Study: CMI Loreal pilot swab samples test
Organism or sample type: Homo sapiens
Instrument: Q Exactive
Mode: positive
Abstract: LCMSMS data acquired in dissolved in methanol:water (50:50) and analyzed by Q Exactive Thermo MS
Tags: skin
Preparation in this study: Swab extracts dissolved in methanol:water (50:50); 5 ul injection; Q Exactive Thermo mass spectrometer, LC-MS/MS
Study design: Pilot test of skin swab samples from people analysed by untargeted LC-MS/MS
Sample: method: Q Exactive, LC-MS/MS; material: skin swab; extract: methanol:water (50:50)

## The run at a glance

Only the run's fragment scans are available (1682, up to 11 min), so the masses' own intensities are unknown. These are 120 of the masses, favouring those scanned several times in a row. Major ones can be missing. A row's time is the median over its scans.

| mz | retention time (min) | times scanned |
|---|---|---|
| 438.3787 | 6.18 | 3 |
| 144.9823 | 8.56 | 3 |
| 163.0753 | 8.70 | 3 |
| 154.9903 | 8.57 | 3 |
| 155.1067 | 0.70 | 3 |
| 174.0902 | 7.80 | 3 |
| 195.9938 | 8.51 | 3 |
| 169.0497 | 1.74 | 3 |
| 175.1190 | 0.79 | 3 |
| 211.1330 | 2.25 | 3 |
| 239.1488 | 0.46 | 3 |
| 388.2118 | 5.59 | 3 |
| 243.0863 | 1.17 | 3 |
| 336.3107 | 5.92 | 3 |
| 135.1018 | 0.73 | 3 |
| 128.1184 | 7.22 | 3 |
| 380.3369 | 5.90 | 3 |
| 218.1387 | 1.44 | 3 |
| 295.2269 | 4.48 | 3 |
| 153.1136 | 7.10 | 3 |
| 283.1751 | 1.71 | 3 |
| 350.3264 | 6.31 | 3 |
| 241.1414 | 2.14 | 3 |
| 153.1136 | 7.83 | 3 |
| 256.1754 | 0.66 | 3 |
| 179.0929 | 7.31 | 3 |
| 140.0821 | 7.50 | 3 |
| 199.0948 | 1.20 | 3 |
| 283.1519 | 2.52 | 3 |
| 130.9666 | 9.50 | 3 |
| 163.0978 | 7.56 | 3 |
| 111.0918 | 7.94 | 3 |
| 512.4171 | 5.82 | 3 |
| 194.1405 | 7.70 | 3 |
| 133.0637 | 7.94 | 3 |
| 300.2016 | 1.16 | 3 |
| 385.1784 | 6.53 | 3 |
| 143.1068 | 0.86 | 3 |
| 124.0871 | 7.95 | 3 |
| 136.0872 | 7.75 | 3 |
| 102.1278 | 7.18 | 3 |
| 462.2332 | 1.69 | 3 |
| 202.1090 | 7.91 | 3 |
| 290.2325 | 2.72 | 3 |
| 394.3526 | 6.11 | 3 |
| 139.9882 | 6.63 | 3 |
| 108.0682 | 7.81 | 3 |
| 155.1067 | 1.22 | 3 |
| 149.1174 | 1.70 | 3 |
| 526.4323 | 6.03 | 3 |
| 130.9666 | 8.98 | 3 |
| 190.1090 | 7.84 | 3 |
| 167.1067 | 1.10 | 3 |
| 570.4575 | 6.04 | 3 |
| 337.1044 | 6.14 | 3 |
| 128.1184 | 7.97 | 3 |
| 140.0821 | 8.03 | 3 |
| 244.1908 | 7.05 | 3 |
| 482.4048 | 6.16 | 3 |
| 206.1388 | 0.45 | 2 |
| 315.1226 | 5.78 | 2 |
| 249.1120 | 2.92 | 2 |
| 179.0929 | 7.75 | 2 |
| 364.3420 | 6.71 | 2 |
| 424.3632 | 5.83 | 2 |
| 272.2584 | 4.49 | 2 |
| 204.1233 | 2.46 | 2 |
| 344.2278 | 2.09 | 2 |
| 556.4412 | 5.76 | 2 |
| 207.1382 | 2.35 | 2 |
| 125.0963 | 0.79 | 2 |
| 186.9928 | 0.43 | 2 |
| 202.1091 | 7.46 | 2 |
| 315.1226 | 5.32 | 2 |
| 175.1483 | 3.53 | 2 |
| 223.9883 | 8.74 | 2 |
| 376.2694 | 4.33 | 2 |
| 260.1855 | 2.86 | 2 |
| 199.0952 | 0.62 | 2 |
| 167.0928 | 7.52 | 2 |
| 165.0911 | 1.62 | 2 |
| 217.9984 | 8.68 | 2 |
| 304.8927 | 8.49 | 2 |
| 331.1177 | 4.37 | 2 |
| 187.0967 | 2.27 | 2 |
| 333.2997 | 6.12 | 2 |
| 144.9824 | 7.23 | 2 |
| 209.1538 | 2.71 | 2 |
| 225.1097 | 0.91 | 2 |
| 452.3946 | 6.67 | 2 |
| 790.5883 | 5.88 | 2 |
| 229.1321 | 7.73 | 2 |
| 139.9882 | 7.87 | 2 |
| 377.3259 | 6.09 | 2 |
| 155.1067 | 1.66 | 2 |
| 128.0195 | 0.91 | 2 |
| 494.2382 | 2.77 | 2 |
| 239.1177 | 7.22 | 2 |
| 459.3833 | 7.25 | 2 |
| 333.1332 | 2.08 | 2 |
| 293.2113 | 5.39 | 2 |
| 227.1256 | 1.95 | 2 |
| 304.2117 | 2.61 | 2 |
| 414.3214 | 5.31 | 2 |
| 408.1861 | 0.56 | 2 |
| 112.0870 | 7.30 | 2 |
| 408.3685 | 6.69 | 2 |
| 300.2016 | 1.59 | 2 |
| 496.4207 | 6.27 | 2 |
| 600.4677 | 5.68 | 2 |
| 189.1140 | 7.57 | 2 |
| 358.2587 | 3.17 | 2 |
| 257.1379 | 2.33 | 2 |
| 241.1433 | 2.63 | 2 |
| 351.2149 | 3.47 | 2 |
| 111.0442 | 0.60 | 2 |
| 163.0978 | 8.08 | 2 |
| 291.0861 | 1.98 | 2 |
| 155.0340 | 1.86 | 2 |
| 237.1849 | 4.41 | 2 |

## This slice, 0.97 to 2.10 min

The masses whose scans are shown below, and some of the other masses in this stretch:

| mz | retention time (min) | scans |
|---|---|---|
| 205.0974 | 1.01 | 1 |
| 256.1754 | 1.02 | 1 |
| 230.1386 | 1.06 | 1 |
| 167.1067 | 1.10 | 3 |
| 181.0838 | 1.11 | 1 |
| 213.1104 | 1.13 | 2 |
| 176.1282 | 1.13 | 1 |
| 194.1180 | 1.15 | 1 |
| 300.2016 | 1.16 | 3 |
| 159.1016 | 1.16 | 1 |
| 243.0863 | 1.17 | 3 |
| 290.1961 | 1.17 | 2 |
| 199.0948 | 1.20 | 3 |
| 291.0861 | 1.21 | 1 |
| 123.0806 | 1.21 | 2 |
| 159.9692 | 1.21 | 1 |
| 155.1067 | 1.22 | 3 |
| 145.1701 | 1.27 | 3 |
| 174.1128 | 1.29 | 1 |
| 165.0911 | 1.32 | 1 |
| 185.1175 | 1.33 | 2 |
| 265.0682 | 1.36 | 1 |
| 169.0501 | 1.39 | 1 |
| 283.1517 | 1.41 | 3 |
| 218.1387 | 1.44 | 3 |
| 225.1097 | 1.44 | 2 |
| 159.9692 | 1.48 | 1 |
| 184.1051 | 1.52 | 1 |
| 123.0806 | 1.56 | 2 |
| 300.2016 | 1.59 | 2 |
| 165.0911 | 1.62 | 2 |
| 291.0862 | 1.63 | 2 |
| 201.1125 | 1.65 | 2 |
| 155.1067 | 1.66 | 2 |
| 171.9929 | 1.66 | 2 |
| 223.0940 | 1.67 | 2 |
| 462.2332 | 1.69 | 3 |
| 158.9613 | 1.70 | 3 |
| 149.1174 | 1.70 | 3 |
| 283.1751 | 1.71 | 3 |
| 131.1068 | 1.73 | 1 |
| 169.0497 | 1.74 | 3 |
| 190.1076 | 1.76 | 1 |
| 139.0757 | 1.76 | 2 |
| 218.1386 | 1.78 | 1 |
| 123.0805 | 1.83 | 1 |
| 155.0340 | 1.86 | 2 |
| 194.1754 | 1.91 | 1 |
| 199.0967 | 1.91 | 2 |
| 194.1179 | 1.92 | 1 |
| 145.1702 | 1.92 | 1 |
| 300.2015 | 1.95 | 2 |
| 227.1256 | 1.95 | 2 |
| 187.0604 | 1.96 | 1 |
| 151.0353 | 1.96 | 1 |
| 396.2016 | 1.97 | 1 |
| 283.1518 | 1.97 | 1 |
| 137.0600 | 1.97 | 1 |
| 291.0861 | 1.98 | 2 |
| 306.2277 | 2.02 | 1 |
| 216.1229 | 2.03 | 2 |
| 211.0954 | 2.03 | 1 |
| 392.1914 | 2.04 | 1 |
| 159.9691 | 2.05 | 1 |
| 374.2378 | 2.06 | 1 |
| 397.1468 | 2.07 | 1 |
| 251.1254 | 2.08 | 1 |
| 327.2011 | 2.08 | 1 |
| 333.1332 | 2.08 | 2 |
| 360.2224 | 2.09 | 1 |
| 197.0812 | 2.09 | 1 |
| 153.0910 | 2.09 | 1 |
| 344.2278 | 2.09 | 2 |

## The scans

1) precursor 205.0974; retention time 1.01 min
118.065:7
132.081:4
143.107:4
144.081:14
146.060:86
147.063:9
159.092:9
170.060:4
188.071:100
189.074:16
Neutral formula C11H12N2O2 ([M+H]+); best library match Tryptophan, SMILES NC(Cc1c[nH]c2ccccc12)C(=O)O. Alternative with the same formula: O=C(O)CNCc1c[nH]c2ccccc12.
Fragment ions:
- m/z 118.065 C8H8N+
- m/z 132.081 C9H10N+
- m/z 144.081 C10H10N+
- m/z 146.060 C9H8NO+
- m/z 159.092 C10H11N2+
- m/z 170.060 C11H8NO+
- m/z 188.071 C11H10NO2+

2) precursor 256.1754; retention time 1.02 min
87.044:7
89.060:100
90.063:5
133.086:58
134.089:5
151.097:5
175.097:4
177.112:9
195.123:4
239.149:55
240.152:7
pentaethylene glycol, OCCOCCOCCOCCOCCO; C10H22O6, [M+NH4]+. No standard was run.
Possible structures for C10H22O6 [M+NH4]+ (probability):
- pentaethylene glycol, OCCOCCOCCOCCOCCO 0.91
- none of these 0.09
Fragment ions:
- m/z 87.044 C4H7O2+
- m/z 89.060 C4H9O2+
- m/z 133.086 C6H13O3+
- m/z 151.097 C6H15O4+
- m/z 175.097 C8H15O4+
- m/z 177.112 C8H17O4+
- m/z 239.149 C10H23O6+

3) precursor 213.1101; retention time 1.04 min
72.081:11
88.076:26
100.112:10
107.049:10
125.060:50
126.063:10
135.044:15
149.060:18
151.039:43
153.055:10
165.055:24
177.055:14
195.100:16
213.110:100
Tentative composition C9H18NaO4+. This spectrum alone may not be enough to confirm it.

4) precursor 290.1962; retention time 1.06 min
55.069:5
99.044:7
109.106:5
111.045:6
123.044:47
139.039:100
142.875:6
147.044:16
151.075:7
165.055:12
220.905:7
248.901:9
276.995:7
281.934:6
Low-mass fragments fit 99.044 C5H7O2+.

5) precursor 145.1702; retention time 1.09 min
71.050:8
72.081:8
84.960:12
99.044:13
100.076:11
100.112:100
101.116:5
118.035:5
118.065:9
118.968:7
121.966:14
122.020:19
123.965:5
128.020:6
Likely formula C8H20N2 ([M+H]+, ion C8H21N2+). Likely class: Organonitrogen compounds.
Fragment ions:
- m/z 72.081 C4H10N+
- m/z 100.112 C6H14N+

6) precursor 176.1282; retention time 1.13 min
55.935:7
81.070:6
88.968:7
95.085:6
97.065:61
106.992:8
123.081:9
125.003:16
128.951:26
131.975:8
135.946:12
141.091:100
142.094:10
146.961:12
Likely formula C8H14O3 ([M+NH4]+, ion C8H18NO3+).
Possible structures for C8H14O3 [M+NH4]+ (probability):
- 5-ethyl-5-[(1R)-1-hydroxyethyl]oxolan-2-one, CCC1(C(C)O)CCC(=O)O1 0.05
- 4-ethyl-5-oxohexanoic acid, CCC(CCC(=O)O)C(C)=O 0.05
- 6-(1-hydroxyethyl)-5-methyloxan-2-one, CC(O)C1OC(=O)CCC1C 0.04
- none of these 0.86
Fragment ions:
- m/z 81.070 C6H9+
- m/z 95.085 C7H11+
- m/z 97.065 C6H9O+
- m/z 123.081 C8H11O+
- m/z 141.091 C8H13O2+

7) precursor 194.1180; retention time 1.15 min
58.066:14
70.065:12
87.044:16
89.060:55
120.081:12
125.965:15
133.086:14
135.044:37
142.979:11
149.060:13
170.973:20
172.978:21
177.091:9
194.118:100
Tentative composition C11H16NO2+. This spectrum alone may not be enough to confirm it.
Possible structures for C11H15NO2 [M+H]+ (probability):
- Butyl 4-aminobenzoate, CCCCOC(=O)c1ccc(N)cc1 0.12
- none of these 0.88
Fragment ions:
- m/z 58.066 C3H8N+
- m/z 70.065 C4H8N+
- m/z 87.044 C4H7O2+
- m/z 120.081 C8H10N+
- m/z 135.044 C8H7O2+
- m/z 149.060 C9H9O2+
- m/z 177.091 C11H13O2+
- m/z 194.118 precursor

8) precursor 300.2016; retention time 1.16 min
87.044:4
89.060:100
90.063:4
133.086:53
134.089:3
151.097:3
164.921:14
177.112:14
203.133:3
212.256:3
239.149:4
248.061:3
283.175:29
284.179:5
Hexaethylene glycol, OCCOCCOCCOCCOCCOCCO; C12H26O7, [M+NH4]+. No standard was run. Likely class: Organooxygen compounds.
Possible structures for C12H26O7 [M+NH4]+ (probability):
- Hexaethylene glycol, OCCOCCOCCOCCOCCOCCO 0.97
- none of these 0.03
Fragment ions:
- m/z 89.060 C4H9O2+
- m/z 133.086 C6H13O3+
- m/z 283.175 C12H27O7+

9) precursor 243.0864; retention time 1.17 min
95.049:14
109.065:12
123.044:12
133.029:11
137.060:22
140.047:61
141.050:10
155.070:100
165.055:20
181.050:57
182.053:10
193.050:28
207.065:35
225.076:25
Likely formula C11H14O6 ([M+H]+, ion C11H15O6+). Likely class: Organooxygen compounds.
Possible structures for C11H14O6 [M+H]+ (probability):
- 2,3-dihydroxy-1-(4-hydroxy-3,5-dimethoxyphenyl)propan-1-one, COc1cc(C(=O)C(O)CO)cc(OC)c1O 0.48
- methyl 2-hydroxy-2-(4-hydroxy-3,5-dimethoxyphenyl)acetate, COC(=O)C(O)c1cc(OC)c(O)c(OC)c1 0.04
- none of these 0.48
Fragment ions:
- m/z 95.049 C6H7O+
- m/z 109.065 C7H9O+
- m/z 123.044 C7H7O2+
- m/z 133.029 C8H5O2+
- m/z 137.060 C8H9O2+
- m/z 140.047 C7H8O3+•
- m/z 155.070 C8H11O3+
- m/z 165.055 C9H9O3+
- m/z 181.050 C9H9O4+
- m/z 193.050 C10H9O4+
- m/z 207.065 C11H11O4+
- m/z 225.076 C11H13O5+

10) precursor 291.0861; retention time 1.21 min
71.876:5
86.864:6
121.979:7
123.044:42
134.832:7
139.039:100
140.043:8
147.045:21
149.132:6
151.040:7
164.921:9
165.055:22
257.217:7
Likely epicatechin, Oc1cc(O)c2c(c1)OC(c1ccc(O)c(O)c1)C(O)C2 (C15H14O6, [M+H]+). Likely class: Flavonoids.
Possible structures for C15H14O6 [M+H]+ (probability):
- epicatechin, Oc1cc(O)c2c(c1)OC(c1ccc(O)c(O)c1)C(O)C2 0.81
- none of these 0.19
Fragment ions:
- m/z 123.044 C7H7O2+
- m/z 139.039 C7H7O3+
- m/z 147.045 C9H7O2+
- m/z 151.040 C8H7O3+
- m/z 165.055 C9H9O3+

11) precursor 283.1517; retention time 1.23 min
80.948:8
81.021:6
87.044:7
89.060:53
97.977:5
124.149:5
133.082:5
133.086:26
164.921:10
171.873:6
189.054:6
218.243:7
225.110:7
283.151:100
Tentative composition C13H24NaO5+. This spectrum alone may not be enough to confirm it.
Fragment ions:
- m/z 87.044 C4H7O2+
- m/z 89.060 C4H9O2+
- m/z 133.086 C6H13O3+
- m/z 225.110 C10H18NaO4+
- m/z 283.151 precursor

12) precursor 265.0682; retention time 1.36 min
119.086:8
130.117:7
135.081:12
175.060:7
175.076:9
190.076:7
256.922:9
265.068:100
Likely formula C11H14O6 ([M+Na]+, ion C11H14NaO6+). Another ion of the same compound would help confirm this.
Fragment ions:
- m/z 119.086 C9H11+
- m/z 135.081 C9H11O+
- m/z 175.060 C7H11O5+
- m/z 265.068 precursor

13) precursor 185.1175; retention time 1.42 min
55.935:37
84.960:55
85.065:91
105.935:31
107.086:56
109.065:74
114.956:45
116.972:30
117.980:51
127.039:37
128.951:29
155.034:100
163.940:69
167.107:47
Precursor loses H2O to 167.107. Low-mass fragments fit 167.107 C10H15O2+, 127.039 C6H7O3+, 109.065 C7H9O+, 107.086 C8H11+, 85.065 C5H9O+.

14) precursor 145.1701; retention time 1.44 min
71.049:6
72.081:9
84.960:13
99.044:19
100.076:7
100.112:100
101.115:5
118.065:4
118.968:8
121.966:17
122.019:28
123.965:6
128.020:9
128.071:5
Likely formula C8H20N2 ([M+H]+, ion C8H21N2+). Likely class: Organonitrogen compounds.
Fragment ions:
- m/z 72.081 C4H10N+
- m/z 100.112 C6H14N+

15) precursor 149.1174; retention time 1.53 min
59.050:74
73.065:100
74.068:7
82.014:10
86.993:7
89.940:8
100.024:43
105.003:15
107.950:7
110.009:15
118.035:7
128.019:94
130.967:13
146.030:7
Likely formula C7H16O3 ([M+H]+, ion C7H17O3+). Much of the strong signal is not assigned to this ion.

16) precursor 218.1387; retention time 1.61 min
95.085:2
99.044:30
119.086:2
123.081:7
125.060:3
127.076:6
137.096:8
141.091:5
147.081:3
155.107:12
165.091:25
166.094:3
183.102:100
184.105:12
Likely formula C10H16O4 ([M+NH4]+, ion C10H20NO4+).
Possible structures for C10H16O4 [M+NH4]+ (probability):
- 6,9-dioxo-decanoic acid, CC(=O)CCC(=O)CCCCC(=O)O 0.18
- none of these 0.82
Fragment ions:
- m/z 99.044 C5H7O2+
- m/z 123.081 C8H11O+
- m/z 127.076 C7H11O2+
- m/z 137.096 C9H13O+
- m/z 141.091 C8H13O2+
- m/z 155.107 C9H15O2+
- m/z 165.091 C10H13O2+
- m/z 183.102 C10H15O3+

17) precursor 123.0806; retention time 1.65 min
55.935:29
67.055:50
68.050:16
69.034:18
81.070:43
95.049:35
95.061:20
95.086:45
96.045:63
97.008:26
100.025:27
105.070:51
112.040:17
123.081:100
Composition C8H11O+; not identified further. This scan alone may not settle the call.

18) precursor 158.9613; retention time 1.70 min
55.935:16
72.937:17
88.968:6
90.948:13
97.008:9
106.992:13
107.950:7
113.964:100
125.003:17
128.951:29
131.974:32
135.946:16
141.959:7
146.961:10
Reads as salt cluster ion.

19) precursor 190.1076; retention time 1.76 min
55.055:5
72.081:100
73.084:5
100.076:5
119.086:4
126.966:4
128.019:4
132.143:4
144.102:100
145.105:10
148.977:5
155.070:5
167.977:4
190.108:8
Composition C8H16NO4+; not identified further.
Fragment ions:
- m/z 55.055 C4H7+
- m/z 72.081 C4H10N+
- m/z 100.076 C5H10NO+
- m/z 144.102 C7H14NO2+
- m/z 155.070 C8H11O3+
- m/z 190.108 precursor

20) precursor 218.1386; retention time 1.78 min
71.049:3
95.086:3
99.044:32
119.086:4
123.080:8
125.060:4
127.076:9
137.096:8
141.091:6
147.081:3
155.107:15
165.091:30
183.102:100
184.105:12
Likely formula C10H16O4 ([M+NH4]+, ion C10H20NO4+).
Possible structures for C10H16O4 [M+NH4]+ (probability):
- 6,9-dioxo-decanoic acid, CC(=O)CCC(=O)CCCCC(=O)O 0.18
- none of these 0.82
Fragment ions:
- m/z 99.044 C5H7O2+
- m/z 123.080 C8H11O+
- m/z 125.060 C7H9O2+
- m/z 127.076 C7H11O2+
- m/z 137.096 C9H13O+
- m/z 141.091 C8H13O2+
- m/z 155.107 C9H15O2+
- m/z 165.091 C10H13O2+
- m/z 183.102 C10H15O3+

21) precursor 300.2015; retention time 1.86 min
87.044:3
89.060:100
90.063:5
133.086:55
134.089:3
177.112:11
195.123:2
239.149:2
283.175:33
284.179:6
Hexaethylene glycol, OCCOCCOCCOCCOCCOCCO; C12H26O7, [M+NH4]+. No standard was run.
Possible structures for C12H26O7 [M+NH4]+ (probability):
- Hexaethylene glycol, OCCOCCOCCOCCOCCOCCO 0.94
- none of these 0.06
Fragment ions:
- m/z 89.060 C4H9O2+
- m/z 133.086 C6H13O3+
- m/z 283.175 C12H27O7+

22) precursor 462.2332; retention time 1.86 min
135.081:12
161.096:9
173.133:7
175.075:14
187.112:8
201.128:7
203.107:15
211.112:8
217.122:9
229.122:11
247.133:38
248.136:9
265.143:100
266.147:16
Likely formula C21H32O10 ([M+NH4]+, ion C21H36NO10+). Likely class: Prenol lipids.
Possible structures for C21H32O10 [M+NH4]+ (probability):
- dihydrophaseic acid 4-O-glucoside, CC(C=CC1(O)C2(C)COC1(C)CC(OC1OC(CO)C(O)C(O)C1O)C2)=CC(=O)O 0.28
- CC1C2(OC3OC(CO)C(O)C(O)C3O)CC34CC(=O)OC3(CC(O)C4C)C1(C)CO2 0.05
- none of these 0.67
Fragment ions:
- m/z 135.081 C9H11O+
- m/z 161.096 C11H13O+
- m/z 173.133 C13H17+
- m/z 175.075 C11H11O2+
- m/z 187.112 C13H15O+
- m/z 201.128 C14H17O+
- m/z 203.107 C13H15O2+
- m/z 211.112 C15H15O+
- m/z 217.122 C14H17O2+
- m/z 229.122 C15H17O2+
- m/z 247.133 C15H19O3+
- m/z 265.143 C15H21O4+

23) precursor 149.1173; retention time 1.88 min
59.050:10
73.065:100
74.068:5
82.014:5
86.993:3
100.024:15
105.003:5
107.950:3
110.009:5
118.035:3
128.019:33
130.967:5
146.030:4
Likely formula C7H16O3 ([M+H]+, ion C7H17O3+). Likely class: Organooxygen compounds.
Fragment ions:
- m/z 59.050 C3H7O+
- m/z 73.065 C4H9O+

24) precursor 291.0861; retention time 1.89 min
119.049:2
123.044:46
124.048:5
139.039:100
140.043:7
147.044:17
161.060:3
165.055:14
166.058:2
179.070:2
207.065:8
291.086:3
[M+H]+ of epicatechin (C15H14O6); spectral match. Oc1cc(O)c2c(c1)OC(c1ccc(O)c(O)c1)C(O)C2 The spectrum does not separate it from 3`,4,4`,5,7-Pentahydroxyflavan (Oc1cc(O)c2c(c1)OC(c1ccc(O)c(O)c1)CC2O).
Fragment ions:
- m/z 119.049 C8H7O+
- m/z 123.044 C7H7O2+
- m/z 139.039 C7H7O3+
- m/z 147.044 C9H7O2+
- m/z 161.060 C10H9O2+
- m/z 165.055 C9H9O3+
- m/z 179.070 C10H11O3+
- m/z 207.065 C11H11O4+
- m/z 291.086 precursor

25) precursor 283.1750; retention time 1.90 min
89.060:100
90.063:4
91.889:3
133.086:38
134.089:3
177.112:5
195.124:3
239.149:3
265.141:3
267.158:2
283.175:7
[M+H]+, C12H26O7, OCCOCCOCCOCCOCCOCCO, Hexaethylene glycol [level 2].
Fragment ions:
- m/z 89.060 C4H9O2+
- m/z 133.086 C6H13O3+
- m/z 177.112 C8H17O4+
- m/z 195.124 C8H19O5+
- m/z 239.149 C10H23O6+
- m/z 283.175 precursor

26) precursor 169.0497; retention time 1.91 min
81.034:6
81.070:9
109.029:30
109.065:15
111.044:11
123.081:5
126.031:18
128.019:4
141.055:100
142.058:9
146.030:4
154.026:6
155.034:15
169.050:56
Composition C8H9O4+; not identified further.
Fragment ions:
- m/z 81.034 C5H5O+
- m/z 81.070 C6H9+
- m/z 109.029 C6H5O2+
- m/z 111.044 C6H7O2+
- m/z 126.031 C6H6O3+•
- m/z 141.055 C7H9O3+
- m/z 155.034 C7H7O4+
- m/z 169.050 precursor

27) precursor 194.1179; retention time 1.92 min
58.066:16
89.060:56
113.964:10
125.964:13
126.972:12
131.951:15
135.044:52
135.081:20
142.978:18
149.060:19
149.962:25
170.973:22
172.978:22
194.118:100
Likely formula C11H15NO2 ([M+H]+, ion C11H16NO2+). This scan alone may not settle the call.
Fragment ions:
- m/z 58.066 C3H8N+
- m/z 135.044 C8H7O2+
- m/z 135.081 C9H11O+
- m/z 149.060 C9H9O2+
- m/z 194.118 precursor

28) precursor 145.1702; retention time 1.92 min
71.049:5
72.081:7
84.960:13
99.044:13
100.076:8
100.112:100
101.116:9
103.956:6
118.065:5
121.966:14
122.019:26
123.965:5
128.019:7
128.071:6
Likely formula C8H20N2 ([M+H]+, ion C8H21N2+).
Fragment ions:
- m/z 72.081 C4H10N+
- m/z 100.112 C6H14N+

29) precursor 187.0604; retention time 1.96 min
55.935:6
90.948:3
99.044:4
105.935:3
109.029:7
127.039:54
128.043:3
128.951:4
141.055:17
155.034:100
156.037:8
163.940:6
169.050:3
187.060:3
Likely formula C8H10O5 ([M+H]+, ion C8H11O5+).
Possible structures for C8H10O5 [M+H]+ (probability):
- methyl 2-(3-methoxy-5-oxo-2H-furan-2-yl)acetate, COC(=O)CC1OC(=O)C=C1OC 0.33
- methyl 2-(4-hydroxy-3-methyl-5-oxo-2H-furan-2-yl)acetate, COC(=O)CC1OC(=O)C(O)=C1C 0.04
- methyl 3-(2,5-dioxooxolan-3-yl)propanoate, COC(=O)CCC1CC(=O)OC1=O 0.03
- none of these 0.60
Fragment ions:
- m/z 99.044 C5H7O2+
- m/z 109.029 C6H5O2+
- m/z 127.039 C6H7O3+
- m/z 141.055 C7H9O3+
- m/z 155.034 C7H7O4+
- m/z 187.060 precursor

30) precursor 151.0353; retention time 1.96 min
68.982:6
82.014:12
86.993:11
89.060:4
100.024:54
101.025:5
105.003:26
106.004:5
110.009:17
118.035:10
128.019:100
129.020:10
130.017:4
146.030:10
Likely magnesium adduct ion: MgC5H7N2O2+.

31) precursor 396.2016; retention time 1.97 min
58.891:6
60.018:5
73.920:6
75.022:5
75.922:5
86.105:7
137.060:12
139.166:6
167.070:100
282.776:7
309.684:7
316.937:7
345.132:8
Composition C20H30NO7+; not identified further. This scan alone may not settle the call.
Fragment ions:
- m/z 137.060 C8H9O2+
- m/z 167.070 C9H11O3+

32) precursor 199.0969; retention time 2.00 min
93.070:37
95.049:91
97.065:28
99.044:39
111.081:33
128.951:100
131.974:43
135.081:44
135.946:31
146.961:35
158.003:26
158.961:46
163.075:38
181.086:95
Likely formula C10H14O4 ([M+H]+, ion C10H15O4+).
Fragment ions:
- m/z 93.070 C7H9+
- m/z 95.049 C6H7O+
- m/z 97.065 C6H9O+
- m/z 99.044 C5H7O2+
- m/z 111.081 C7H11O+
- m/z 135.081 C9H11O+
- m/z 163.075 C10H11O2+
- m/z 181.086 C10H13O3+

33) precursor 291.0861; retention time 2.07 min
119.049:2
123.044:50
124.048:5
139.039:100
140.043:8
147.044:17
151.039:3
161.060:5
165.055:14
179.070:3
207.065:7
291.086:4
[M+H]+, C15H14O6, Oc1cc(O)c2c(c1)OC(c1ccc(O)c(O)c1)C(O)C2, epicatechin [level 2] Alternative with the same formula: 3`,4,4`,5,7-Pentahydroxyflavan (Oc1cc(O)c2c(c1)OC(c1ccc(O)c(O)c1)CC2O).
Fragment ions:
- m/z 119.049 C8H7O+
- m/z 123.044 C7H7O2+
- m/z 139.039 C7H7O3+
- m/z 147.044 C9H7O2+
- m/z 151.039 C8H7O3+
- m/z 161.060 C10H9O2+
- m/z 165.055 C9H9O3+
- m/z 179.070 C10H11O3+
- m/z 207.065 C11H11O4+
- m/z 291.086 precursor

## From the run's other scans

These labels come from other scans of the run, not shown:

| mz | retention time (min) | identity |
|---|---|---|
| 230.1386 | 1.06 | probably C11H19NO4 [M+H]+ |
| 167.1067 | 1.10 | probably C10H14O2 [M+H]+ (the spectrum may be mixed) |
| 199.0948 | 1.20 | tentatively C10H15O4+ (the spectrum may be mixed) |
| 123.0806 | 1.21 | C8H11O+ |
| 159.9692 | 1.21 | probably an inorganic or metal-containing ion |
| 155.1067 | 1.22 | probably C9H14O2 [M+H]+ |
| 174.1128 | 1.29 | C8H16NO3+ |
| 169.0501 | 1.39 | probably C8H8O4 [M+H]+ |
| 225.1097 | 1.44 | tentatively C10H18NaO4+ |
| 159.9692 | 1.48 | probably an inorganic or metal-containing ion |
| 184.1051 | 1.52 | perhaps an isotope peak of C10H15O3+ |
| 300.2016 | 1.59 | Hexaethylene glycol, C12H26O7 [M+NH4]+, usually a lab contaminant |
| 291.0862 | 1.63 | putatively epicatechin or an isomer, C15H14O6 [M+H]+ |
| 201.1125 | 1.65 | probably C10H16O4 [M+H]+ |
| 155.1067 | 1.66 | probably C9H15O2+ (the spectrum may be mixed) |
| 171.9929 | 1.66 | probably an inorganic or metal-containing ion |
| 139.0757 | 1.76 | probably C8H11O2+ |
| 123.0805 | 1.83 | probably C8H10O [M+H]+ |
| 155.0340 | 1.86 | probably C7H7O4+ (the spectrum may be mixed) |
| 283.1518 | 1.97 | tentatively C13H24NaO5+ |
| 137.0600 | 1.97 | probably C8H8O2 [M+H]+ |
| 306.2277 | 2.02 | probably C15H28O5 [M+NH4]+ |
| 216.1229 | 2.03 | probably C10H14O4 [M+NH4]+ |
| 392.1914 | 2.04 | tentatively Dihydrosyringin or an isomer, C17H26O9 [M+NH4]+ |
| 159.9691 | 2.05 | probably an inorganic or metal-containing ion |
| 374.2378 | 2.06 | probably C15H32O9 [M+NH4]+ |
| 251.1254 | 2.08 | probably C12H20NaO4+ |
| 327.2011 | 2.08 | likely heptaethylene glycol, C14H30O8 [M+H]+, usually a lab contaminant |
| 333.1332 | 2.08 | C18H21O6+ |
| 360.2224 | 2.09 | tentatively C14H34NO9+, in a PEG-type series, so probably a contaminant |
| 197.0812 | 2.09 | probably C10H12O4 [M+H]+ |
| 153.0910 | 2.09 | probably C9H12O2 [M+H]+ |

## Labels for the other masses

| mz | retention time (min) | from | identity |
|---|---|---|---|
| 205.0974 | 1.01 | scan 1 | putatively Tryptophan or an isomer, C11H12N2O2 [M+H]+ |
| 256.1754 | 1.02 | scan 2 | pentaethylene glycol, C10H22O6 [M+NH4]+, usually a lab contaminant |
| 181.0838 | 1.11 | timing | probably [M+Na]+ of the molecule that gives 176.1282 (C8H14O3) |
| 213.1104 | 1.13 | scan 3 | tentatively C9H18NaO4+ |
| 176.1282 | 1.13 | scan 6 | probably C8H14O3 [M+NH4]+ |
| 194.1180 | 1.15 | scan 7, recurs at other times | tentatively C11H16NO2+ (perhaps background, or a peak's tail) |
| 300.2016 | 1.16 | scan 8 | Hexaethylene glycol, C12H26O7 [M+NH4]+, usually a lab contaminant |
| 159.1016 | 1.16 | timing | probably [M+H]+ of the molecule that gives 176.1282 (C8H14O3) |
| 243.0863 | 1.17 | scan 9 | probably C11H14O6 [M+H]+ |
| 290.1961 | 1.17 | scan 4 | unassigned |
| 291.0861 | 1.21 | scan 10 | likely epicatechin, C15H14O6 [M+H]+ |
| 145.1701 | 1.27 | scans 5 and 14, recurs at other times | probably C8H20N2 [M+H]+ (perhaps background, or a peak's tail) |
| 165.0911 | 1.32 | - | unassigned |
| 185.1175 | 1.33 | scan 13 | unassigned |
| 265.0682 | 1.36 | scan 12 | probably C11H14O6 [M+Na]+ |
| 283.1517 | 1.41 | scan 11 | tentatively C13H24NaO5+ |
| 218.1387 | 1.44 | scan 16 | probably C10H16O4 [M+NH4]+ |
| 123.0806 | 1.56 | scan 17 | probably C8H11O+ |
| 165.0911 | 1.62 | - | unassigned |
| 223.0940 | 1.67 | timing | probably [M+Na]+ of the molecule that gives 201.1125 (C10H16O4) |
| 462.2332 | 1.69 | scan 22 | probably C21H32O10 [M+NH4]+ |
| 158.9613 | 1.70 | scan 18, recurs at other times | probably a salt cluster ion (perhaps background, or a peak's tail) |
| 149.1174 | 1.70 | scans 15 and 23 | probably C7H16O3 [M+H]+ (the spectrum may be mixed) |
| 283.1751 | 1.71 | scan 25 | putatively Hexaethylene glycol, C12H26O7 [M+H]+, usually a lab contaminant |
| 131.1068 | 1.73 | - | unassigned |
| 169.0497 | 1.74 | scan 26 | C8H9O4+ |
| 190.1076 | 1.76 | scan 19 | C8H16NO4+ |
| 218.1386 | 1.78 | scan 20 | probably C10H16O4 [M+NH4]+ |
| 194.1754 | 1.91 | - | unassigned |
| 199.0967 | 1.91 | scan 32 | probably C10H14O4 [M+H]+ |
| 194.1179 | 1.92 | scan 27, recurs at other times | probably C11H15NO2 [M+H]+ (perhaps background, or a peak's tail) |
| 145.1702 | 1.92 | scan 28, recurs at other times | probably C8H20N2 [M+H]+ (perhaps background, or a peak's tail) |
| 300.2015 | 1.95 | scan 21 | Hexaethylene glycol, C12H26O7 [M+NH4]+, usually a lab contaminant |
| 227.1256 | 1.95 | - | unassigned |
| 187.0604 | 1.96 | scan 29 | probably C8H10O5 [M+H]+ |
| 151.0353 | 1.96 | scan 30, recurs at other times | probably a magnesium adduct ion (perhaps background, or a peak's tail) |
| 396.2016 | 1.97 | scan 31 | probably C20H30NO7+ |
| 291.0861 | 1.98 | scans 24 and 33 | putatively epicatechin or an isomer, C15H14O6 [M+H]+ |
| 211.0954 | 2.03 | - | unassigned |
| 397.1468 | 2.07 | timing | probably [M+Na]+ of the molecule that gives 392.1914 (tentatively Dihydrosyringin or an isomer) |
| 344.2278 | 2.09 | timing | probably [M+NH4]+ of the molecule that gives 327.2011 (likely heptaethylene glycol), usually a lab contaminant |

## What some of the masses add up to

- At 1.13 min, 3 masses probably come from one molecule, C8H14O3: 176.1282 [M+NH4]+, 159.1016 [M+H]+ and 181.0838 [M+Na]+.
- At 1.65 min, 2 masses probably come from one molecule, C10H16O4: 201.1125 [M+H]+ and 223.0940 [M+Na]+.
- At 2.04 min, 2 masses probably come from one molecule, tentatively Dihydrosyringin or an isomer (C17H26O9): 392.1914 [M+NH4]+ and 397.1468 [M+Na]+.
- At 2.08 min, 2 masses probably come from one molecule, likely heptaethylene glycol (C14H30O8), usually a lab contaminant: 327.2011 [M+H]+ and 344.2278 [M+NH4]+.